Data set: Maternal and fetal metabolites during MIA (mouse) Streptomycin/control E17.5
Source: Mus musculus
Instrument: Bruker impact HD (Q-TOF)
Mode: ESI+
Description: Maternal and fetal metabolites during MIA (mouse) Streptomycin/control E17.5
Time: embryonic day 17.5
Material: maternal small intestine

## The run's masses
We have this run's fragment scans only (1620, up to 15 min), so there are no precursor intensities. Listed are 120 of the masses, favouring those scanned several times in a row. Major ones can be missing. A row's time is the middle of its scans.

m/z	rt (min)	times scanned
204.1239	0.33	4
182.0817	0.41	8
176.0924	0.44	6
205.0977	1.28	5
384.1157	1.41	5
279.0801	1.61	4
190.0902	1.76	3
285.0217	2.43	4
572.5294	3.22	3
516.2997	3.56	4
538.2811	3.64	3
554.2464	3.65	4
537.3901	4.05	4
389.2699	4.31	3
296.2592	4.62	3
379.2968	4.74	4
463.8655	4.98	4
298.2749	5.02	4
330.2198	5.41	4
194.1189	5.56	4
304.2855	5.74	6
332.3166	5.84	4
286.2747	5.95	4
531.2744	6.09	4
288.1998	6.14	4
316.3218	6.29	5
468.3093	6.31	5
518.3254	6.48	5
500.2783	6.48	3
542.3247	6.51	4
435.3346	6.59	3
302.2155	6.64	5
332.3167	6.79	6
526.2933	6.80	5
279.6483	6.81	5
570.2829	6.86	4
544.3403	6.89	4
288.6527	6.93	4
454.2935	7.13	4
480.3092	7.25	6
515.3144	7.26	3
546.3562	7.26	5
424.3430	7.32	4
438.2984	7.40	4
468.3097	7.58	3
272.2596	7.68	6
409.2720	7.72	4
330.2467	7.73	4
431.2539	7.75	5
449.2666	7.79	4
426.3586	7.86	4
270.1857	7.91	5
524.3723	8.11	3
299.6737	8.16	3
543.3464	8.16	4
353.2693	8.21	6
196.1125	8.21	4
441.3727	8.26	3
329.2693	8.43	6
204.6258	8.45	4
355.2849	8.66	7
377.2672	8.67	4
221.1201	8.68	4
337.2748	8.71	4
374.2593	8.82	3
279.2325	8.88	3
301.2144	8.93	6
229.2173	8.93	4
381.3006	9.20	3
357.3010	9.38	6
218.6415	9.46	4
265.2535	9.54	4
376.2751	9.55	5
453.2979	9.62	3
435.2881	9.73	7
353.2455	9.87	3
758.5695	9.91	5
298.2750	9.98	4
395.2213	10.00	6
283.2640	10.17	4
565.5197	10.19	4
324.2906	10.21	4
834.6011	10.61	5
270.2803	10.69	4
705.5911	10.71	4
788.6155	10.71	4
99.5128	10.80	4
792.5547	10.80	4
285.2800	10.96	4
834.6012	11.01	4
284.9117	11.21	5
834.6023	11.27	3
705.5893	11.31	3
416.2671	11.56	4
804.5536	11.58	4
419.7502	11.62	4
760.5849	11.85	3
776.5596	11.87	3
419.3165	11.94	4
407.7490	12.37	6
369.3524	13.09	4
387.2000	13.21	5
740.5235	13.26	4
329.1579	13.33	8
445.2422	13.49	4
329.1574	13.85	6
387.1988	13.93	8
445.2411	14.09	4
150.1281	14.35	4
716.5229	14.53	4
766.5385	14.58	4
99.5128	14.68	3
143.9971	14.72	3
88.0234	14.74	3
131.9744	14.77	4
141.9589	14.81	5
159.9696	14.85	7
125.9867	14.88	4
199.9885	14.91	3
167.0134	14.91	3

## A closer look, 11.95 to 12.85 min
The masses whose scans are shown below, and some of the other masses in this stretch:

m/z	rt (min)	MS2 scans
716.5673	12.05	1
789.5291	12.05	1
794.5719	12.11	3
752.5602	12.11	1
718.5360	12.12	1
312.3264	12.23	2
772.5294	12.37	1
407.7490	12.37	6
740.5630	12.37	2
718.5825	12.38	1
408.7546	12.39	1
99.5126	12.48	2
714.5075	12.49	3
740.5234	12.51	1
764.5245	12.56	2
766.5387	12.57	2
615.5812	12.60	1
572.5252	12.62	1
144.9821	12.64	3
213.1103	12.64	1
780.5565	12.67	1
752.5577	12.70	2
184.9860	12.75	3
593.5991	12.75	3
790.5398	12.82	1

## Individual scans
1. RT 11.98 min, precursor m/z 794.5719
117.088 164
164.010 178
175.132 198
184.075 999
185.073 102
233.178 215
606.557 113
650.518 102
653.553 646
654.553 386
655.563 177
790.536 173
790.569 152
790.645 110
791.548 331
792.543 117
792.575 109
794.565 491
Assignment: Ion formula C45H81NO8P+; adduct and structure open.

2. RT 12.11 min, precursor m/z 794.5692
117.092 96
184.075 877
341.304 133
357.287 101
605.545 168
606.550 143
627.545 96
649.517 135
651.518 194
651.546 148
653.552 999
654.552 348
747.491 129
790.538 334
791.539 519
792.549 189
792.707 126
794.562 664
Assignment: Precursor ion composition C45H81NO8P+; no structure assigned.
Peak assignments: 184.075 = C12H10NO+ | 341.304 = C21H41O3+ | 651.546 = C40H76O4P+ | 653.552 = C43H73O4+ | 794.562 = precursor

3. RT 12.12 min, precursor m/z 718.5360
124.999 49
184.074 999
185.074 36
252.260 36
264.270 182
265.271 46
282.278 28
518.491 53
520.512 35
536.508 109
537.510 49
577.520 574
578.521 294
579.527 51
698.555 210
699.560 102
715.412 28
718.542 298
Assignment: Ion formula C39H77NO8P+; adduct and structure open. Class: Glycerophospholipids.
Peak assignments: 124.999 = C2H6O4P+ | 184.074 = C5H15NO4P+ | 264.270 = C18H34N+ | 577.520 = C37H69O4+ | 718.542 = precursor

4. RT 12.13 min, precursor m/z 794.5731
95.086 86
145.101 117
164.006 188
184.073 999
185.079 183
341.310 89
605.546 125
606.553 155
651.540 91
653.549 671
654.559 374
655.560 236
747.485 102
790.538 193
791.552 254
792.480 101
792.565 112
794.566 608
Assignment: Best ion formula, uncertain: C45H81NO8P+. Class: Glycerophospholipids.
Peak assignments: 95.086 = C7H11+ | 145.101 = C11H13+ | 184.073 = C5H15NO4P+ | 654.559 = C39H77NO4P+ | 794.566 = precursor

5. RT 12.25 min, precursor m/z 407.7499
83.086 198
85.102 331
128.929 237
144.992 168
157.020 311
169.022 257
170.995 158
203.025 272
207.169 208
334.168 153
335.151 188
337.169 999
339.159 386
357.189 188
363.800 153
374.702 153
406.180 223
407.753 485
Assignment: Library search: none. Formula: undetermined. Low-mass fragments fit 83.086 C6H11+.

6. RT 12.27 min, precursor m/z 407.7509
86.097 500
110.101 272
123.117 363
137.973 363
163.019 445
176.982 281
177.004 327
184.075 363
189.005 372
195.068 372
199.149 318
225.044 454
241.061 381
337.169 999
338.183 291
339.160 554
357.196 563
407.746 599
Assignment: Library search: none. Formula: undetermined. Low-mass fragments fit 123.117 C9H15+, 86.097 C5H12N+.

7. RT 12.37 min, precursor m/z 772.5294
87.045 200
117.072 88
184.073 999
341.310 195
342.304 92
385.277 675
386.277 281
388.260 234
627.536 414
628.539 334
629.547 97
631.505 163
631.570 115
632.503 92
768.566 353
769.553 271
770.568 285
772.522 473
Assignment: Best ion formula, uncertain: C45H75NO7P+.
Peak assignments: 87.045 = C4H7O2+ | 184.073 = C5H15NO4P+ | 341.310 = C24H39N+• | 385.277 = C28H35N+• | 388.260 = C20H39NO4P+ | 627.536 = C41H71O4+ | 772.522 = precursor

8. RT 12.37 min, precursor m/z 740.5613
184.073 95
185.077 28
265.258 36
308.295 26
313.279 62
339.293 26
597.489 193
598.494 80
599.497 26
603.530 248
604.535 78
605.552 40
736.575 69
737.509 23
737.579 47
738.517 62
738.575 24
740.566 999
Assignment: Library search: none. Formula: undetermined.

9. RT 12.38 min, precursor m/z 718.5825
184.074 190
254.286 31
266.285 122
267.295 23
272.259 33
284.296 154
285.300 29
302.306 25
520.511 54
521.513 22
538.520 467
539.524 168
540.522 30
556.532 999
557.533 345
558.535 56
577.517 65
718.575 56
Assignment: Tentatively the lipid HexCer 34:0;O3 (C40H79NO9, [M+H]+).
Peak assignments: 266.285 = C18H36N+ | 284.296 = C18H38NO+ | 520.511 = C34H66NO2+ | 538.520 = C34H68NO3+ | 556.532 = C34H70NO4+ | 577.517 = C37H69O4+ | 718.575 = precursor

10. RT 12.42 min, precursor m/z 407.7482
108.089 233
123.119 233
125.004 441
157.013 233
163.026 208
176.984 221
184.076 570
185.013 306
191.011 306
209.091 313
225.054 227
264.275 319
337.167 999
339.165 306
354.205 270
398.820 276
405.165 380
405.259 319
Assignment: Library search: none. Formula: undetermined.

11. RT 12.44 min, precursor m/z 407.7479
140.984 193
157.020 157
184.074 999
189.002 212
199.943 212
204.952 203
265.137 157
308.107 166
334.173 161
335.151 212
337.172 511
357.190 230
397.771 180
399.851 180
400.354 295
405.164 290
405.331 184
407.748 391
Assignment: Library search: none. Formula: undetermined.

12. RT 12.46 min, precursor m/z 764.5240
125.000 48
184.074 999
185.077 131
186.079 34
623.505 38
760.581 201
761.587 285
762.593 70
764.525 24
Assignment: Ion formula C43H75NO8P+; adduct and structure open.
Peak assignments: 125.000 = C2H6O4P+ | 184.074 = C5H15NO4P+ | 764.525 = precursor

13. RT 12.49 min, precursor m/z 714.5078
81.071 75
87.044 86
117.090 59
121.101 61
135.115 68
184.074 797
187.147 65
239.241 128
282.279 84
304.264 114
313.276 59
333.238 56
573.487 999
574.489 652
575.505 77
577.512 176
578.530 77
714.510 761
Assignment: Ion formula C39H73NO8P+; adduct and structure open.
Peak assignments: 81.071 = C6H9+ | 87.044 = C4H7O2+ | 117.090 = C6H13O2+ | 121.101 = C9H13+ | 184.074 = C5H15NO4P+ | 282.279 = C18H36NO+ | 304.264 = C20H34NO+ | 573.487 = C37H65O4+ | 575.505 = C37H67O4+ | 714.510 = precursor

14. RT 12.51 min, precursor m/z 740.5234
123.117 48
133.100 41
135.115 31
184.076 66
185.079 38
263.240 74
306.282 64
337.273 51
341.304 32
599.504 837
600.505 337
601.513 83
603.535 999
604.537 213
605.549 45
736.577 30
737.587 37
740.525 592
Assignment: Best ion formula, uncertain: C41H75NO8P+. Class: Glycerophospholipids.
Peak assignments: 123.117 = C9H15+ | 133.100 = C10H13+ | 184.076 = C12H10NO+ | 337.273 = C21H37O3+ | 599.504 = C39H67O4+ | 603.535 = C39H71O4+ | 605.549 = C39H73O4+ | 740.525 = precursor

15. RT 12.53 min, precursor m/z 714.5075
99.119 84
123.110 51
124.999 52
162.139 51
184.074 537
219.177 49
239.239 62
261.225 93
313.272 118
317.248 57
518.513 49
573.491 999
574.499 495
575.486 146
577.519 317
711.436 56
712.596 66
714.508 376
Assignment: Precursor ion composition C39H73NO8P+; no structure assigned.
Peak assignments: 124.999 = C2H6O4P+ | 184.074 = C5H15NO4P+ | 317.248 = C21H33O2+ | 573.491 = C37H65O4+ | 574.499 = C33H69NO4P+ | 577.519 = C37H69O4+ | 714.508 = precursor

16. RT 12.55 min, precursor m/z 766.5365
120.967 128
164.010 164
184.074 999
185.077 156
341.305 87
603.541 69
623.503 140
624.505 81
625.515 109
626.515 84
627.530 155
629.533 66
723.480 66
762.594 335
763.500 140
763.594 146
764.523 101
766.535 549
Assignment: Best ion formula, uncertain: C43H77NO8P+.
Peak assignments: 164.010 = C4H7NO4P+ | 184.074 = C5H15NO4P+ | 341.305 = C21H41O3+ | 766.535 = precursor

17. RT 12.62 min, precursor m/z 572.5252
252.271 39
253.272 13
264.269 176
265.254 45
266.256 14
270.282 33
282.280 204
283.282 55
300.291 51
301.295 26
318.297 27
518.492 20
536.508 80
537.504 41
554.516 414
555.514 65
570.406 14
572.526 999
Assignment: Likely formula C34H69NO5 ([M+H]+, ion C34H70NO5+).
Peak assignments: 264.269 = C18H34N+ | 265.254 = C18H33O+ | 282.280 = C18H36NO+ | 300.291 = C18H38NO2+ | 518.492 = C34H64NO2+ (3 H2O lost) | 554.516 = C34H68NO4+ (H2O lost) | 572.526 = precursor

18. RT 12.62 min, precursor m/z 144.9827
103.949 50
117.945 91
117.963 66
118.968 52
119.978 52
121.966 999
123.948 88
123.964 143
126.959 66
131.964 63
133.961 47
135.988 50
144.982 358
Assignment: Reads as inorganic or metal-containing ion.

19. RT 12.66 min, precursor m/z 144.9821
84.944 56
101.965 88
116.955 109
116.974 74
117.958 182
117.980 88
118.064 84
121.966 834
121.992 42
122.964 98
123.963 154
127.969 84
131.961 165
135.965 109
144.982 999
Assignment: Reads as inorganic or metal-containing ion.

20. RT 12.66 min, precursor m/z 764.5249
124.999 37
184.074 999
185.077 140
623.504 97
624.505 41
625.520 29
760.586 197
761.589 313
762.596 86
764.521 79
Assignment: Ion formula C43H75NO8P+; adduct and structure open.
Peak assignments: 184.074 = C5H15NO4P+ | 623.504 = C41H67O4+ | 764.521 = precursor

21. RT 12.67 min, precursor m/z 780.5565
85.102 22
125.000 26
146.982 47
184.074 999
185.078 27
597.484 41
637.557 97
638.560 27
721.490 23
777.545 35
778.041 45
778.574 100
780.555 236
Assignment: Likely formula C44H78NO8P ([M+H]+, ion C44H79NO8P+). Class: Glycerophospholipids.
Peak assignments: 184.074 = C5H15NO4P+ | 597.484 = C32H70O7P+ | 637.557 = C43H73O3+ | 780.555 = precursor

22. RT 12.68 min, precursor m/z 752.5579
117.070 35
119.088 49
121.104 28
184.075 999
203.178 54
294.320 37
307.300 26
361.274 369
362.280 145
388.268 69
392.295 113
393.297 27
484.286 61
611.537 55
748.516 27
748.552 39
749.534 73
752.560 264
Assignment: Ion formula C43H79NO7P+; adduct and structure open. Class: Glycerophospholipids.
Peak assignments: 184.075 = C5H15NO4P+ | 361.274 = C23H37O3+ | 392.295 = C27H38NO+ | 752.560 = precursor

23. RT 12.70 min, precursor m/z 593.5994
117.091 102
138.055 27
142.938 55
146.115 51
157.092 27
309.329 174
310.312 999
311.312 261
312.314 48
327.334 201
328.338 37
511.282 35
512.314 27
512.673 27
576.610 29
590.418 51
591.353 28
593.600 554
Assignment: Best ion formula, uncertain: C38H77N2O2+. The call may need more than this one scan.
Peak assignments: 117.091 = C6H13O2+ | 310.312 = C20H40NO+ | 593.600 = precursor
Chance of each structure for C38H76N2O2 [M+H]+: CCCCCCCCCCCCCCCCCC(=O)NCCNC(=O)CCCCCCCCCCCCCCCCC, p=45% | N-(2-aminoethyl)-N-octadecanoyloctadecanamide, CCCCCCCCCCCCCCCCCC(=O)N(CCN)C(=O)CCCCCCCCCCCCCCCCC, p=3% | none of these, p=52%

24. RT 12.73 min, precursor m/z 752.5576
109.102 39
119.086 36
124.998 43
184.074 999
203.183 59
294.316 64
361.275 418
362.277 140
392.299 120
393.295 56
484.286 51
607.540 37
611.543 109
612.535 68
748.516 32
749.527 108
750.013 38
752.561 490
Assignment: Ion formula C43H79NO7P+; adduct and structure open. Class: Glycerophospholipids.
Peak assignments: 184.074 = C5H15NO4P+ | 294.316 = C20H40N+ | 361.275 = C23H37O3+ | 611.543 = C41H71O3+ | 612.535 = C40H70NO3+ | 752.561 = precursor

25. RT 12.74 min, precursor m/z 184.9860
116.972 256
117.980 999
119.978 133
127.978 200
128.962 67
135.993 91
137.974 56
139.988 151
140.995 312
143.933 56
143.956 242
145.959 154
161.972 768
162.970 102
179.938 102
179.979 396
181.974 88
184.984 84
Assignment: Reads as inorganic or metal-containing ion.

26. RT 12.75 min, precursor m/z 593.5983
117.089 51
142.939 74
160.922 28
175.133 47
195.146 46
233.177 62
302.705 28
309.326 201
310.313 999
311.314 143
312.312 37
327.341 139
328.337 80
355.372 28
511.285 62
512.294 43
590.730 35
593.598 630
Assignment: Best ion formula, uncertain: C38H77N2O2+. The call may need more than this one scan.

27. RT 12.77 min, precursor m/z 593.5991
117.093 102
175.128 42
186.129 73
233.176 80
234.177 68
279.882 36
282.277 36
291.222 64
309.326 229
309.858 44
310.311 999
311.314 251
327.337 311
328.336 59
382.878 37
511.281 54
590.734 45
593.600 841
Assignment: Best ion formula, uncertain: C38H77N2O2+. The call may need more than this one scan.
Peak assignments: 309.326 = C20H41N2+ | 310.311 = C20H40NO+ | 327.337 = C20H43N2O+ | 593.600 = precursor
Chance of each structure for C38H76N2O2 [M+H]+: CCCCCCCCCCCCCCCCCC(=O)NCCNC(=O)CCCCCCCCCCCCCCCCC, p=45% | N-(2-aminoethyl)-N-octadecanoyloctadecanamide, CCCCCCCCCCCCCCCCCC(=O)N(CCN)C(=O)CCCCCCCCCCCCCCCCC, p=3% | none of these, p=52%

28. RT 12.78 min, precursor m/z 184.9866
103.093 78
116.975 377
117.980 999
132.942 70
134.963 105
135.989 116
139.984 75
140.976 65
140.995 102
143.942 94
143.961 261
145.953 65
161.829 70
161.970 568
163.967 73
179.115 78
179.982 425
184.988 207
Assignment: Reads as inorganic or metal-containing ion.

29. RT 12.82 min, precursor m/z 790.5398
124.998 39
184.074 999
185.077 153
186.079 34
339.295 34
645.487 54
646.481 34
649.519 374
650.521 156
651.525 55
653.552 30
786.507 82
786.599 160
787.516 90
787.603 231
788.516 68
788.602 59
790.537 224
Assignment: Ion formula C45H77NO8P+; adduct and structure open. Class: Glycerophospholipids.
Peak assignments: 184.074 = C5H15NO4P+ | 790.537 = precursor

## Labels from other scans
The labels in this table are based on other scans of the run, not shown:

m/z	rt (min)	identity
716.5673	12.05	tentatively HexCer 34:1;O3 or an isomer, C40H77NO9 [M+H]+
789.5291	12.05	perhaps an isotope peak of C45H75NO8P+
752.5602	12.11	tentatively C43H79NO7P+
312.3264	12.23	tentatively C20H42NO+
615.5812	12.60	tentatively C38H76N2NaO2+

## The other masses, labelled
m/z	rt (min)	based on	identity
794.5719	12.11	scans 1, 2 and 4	probably C45H81NO8P+
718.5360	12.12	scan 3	C39H77NO8P+
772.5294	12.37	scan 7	tentatively C45H75NO7P+
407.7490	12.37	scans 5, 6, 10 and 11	unassigned
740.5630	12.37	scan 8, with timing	probably [M+Na]+ of the molecule that gives 718.5825 (tentatively HexCer 34:0;O3)
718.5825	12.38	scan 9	tentatively HexCer 34:0;O3, C40H79NO9 [M+H]+
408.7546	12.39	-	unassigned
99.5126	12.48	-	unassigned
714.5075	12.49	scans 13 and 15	C39H73NO8P+
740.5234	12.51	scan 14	tentatively C41H75NO8P+
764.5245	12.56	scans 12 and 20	C43H75NO8P+
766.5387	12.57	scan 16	tentatively C43H77NO8P+
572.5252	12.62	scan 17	probably C34H69NO5 [M+H]+
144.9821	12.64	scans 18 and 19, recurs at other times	probably an inorganic or metal-containing ion (perhaps background, or a peak's tail)
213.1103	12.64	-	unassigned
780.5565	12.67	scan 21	probably C44H78NO8P [M+H]+
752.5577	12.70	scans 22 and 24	C43H79NO7P+
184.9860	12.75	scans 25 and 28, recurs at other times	probably an inorganic or metal-containing ion (perhaps background, or a peak's tail)
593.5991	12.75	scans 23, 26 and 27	tentatively C38H77N2O2+
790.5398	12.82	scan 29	C45H77NO8P+

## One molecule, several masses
- At 12.38 min, 2 masses probably come from one molecule, tentatively HexCer 34:0;O3 (C40H79NO9): 718.5825 [M+H]+ and 740.5630 [M+Na]+.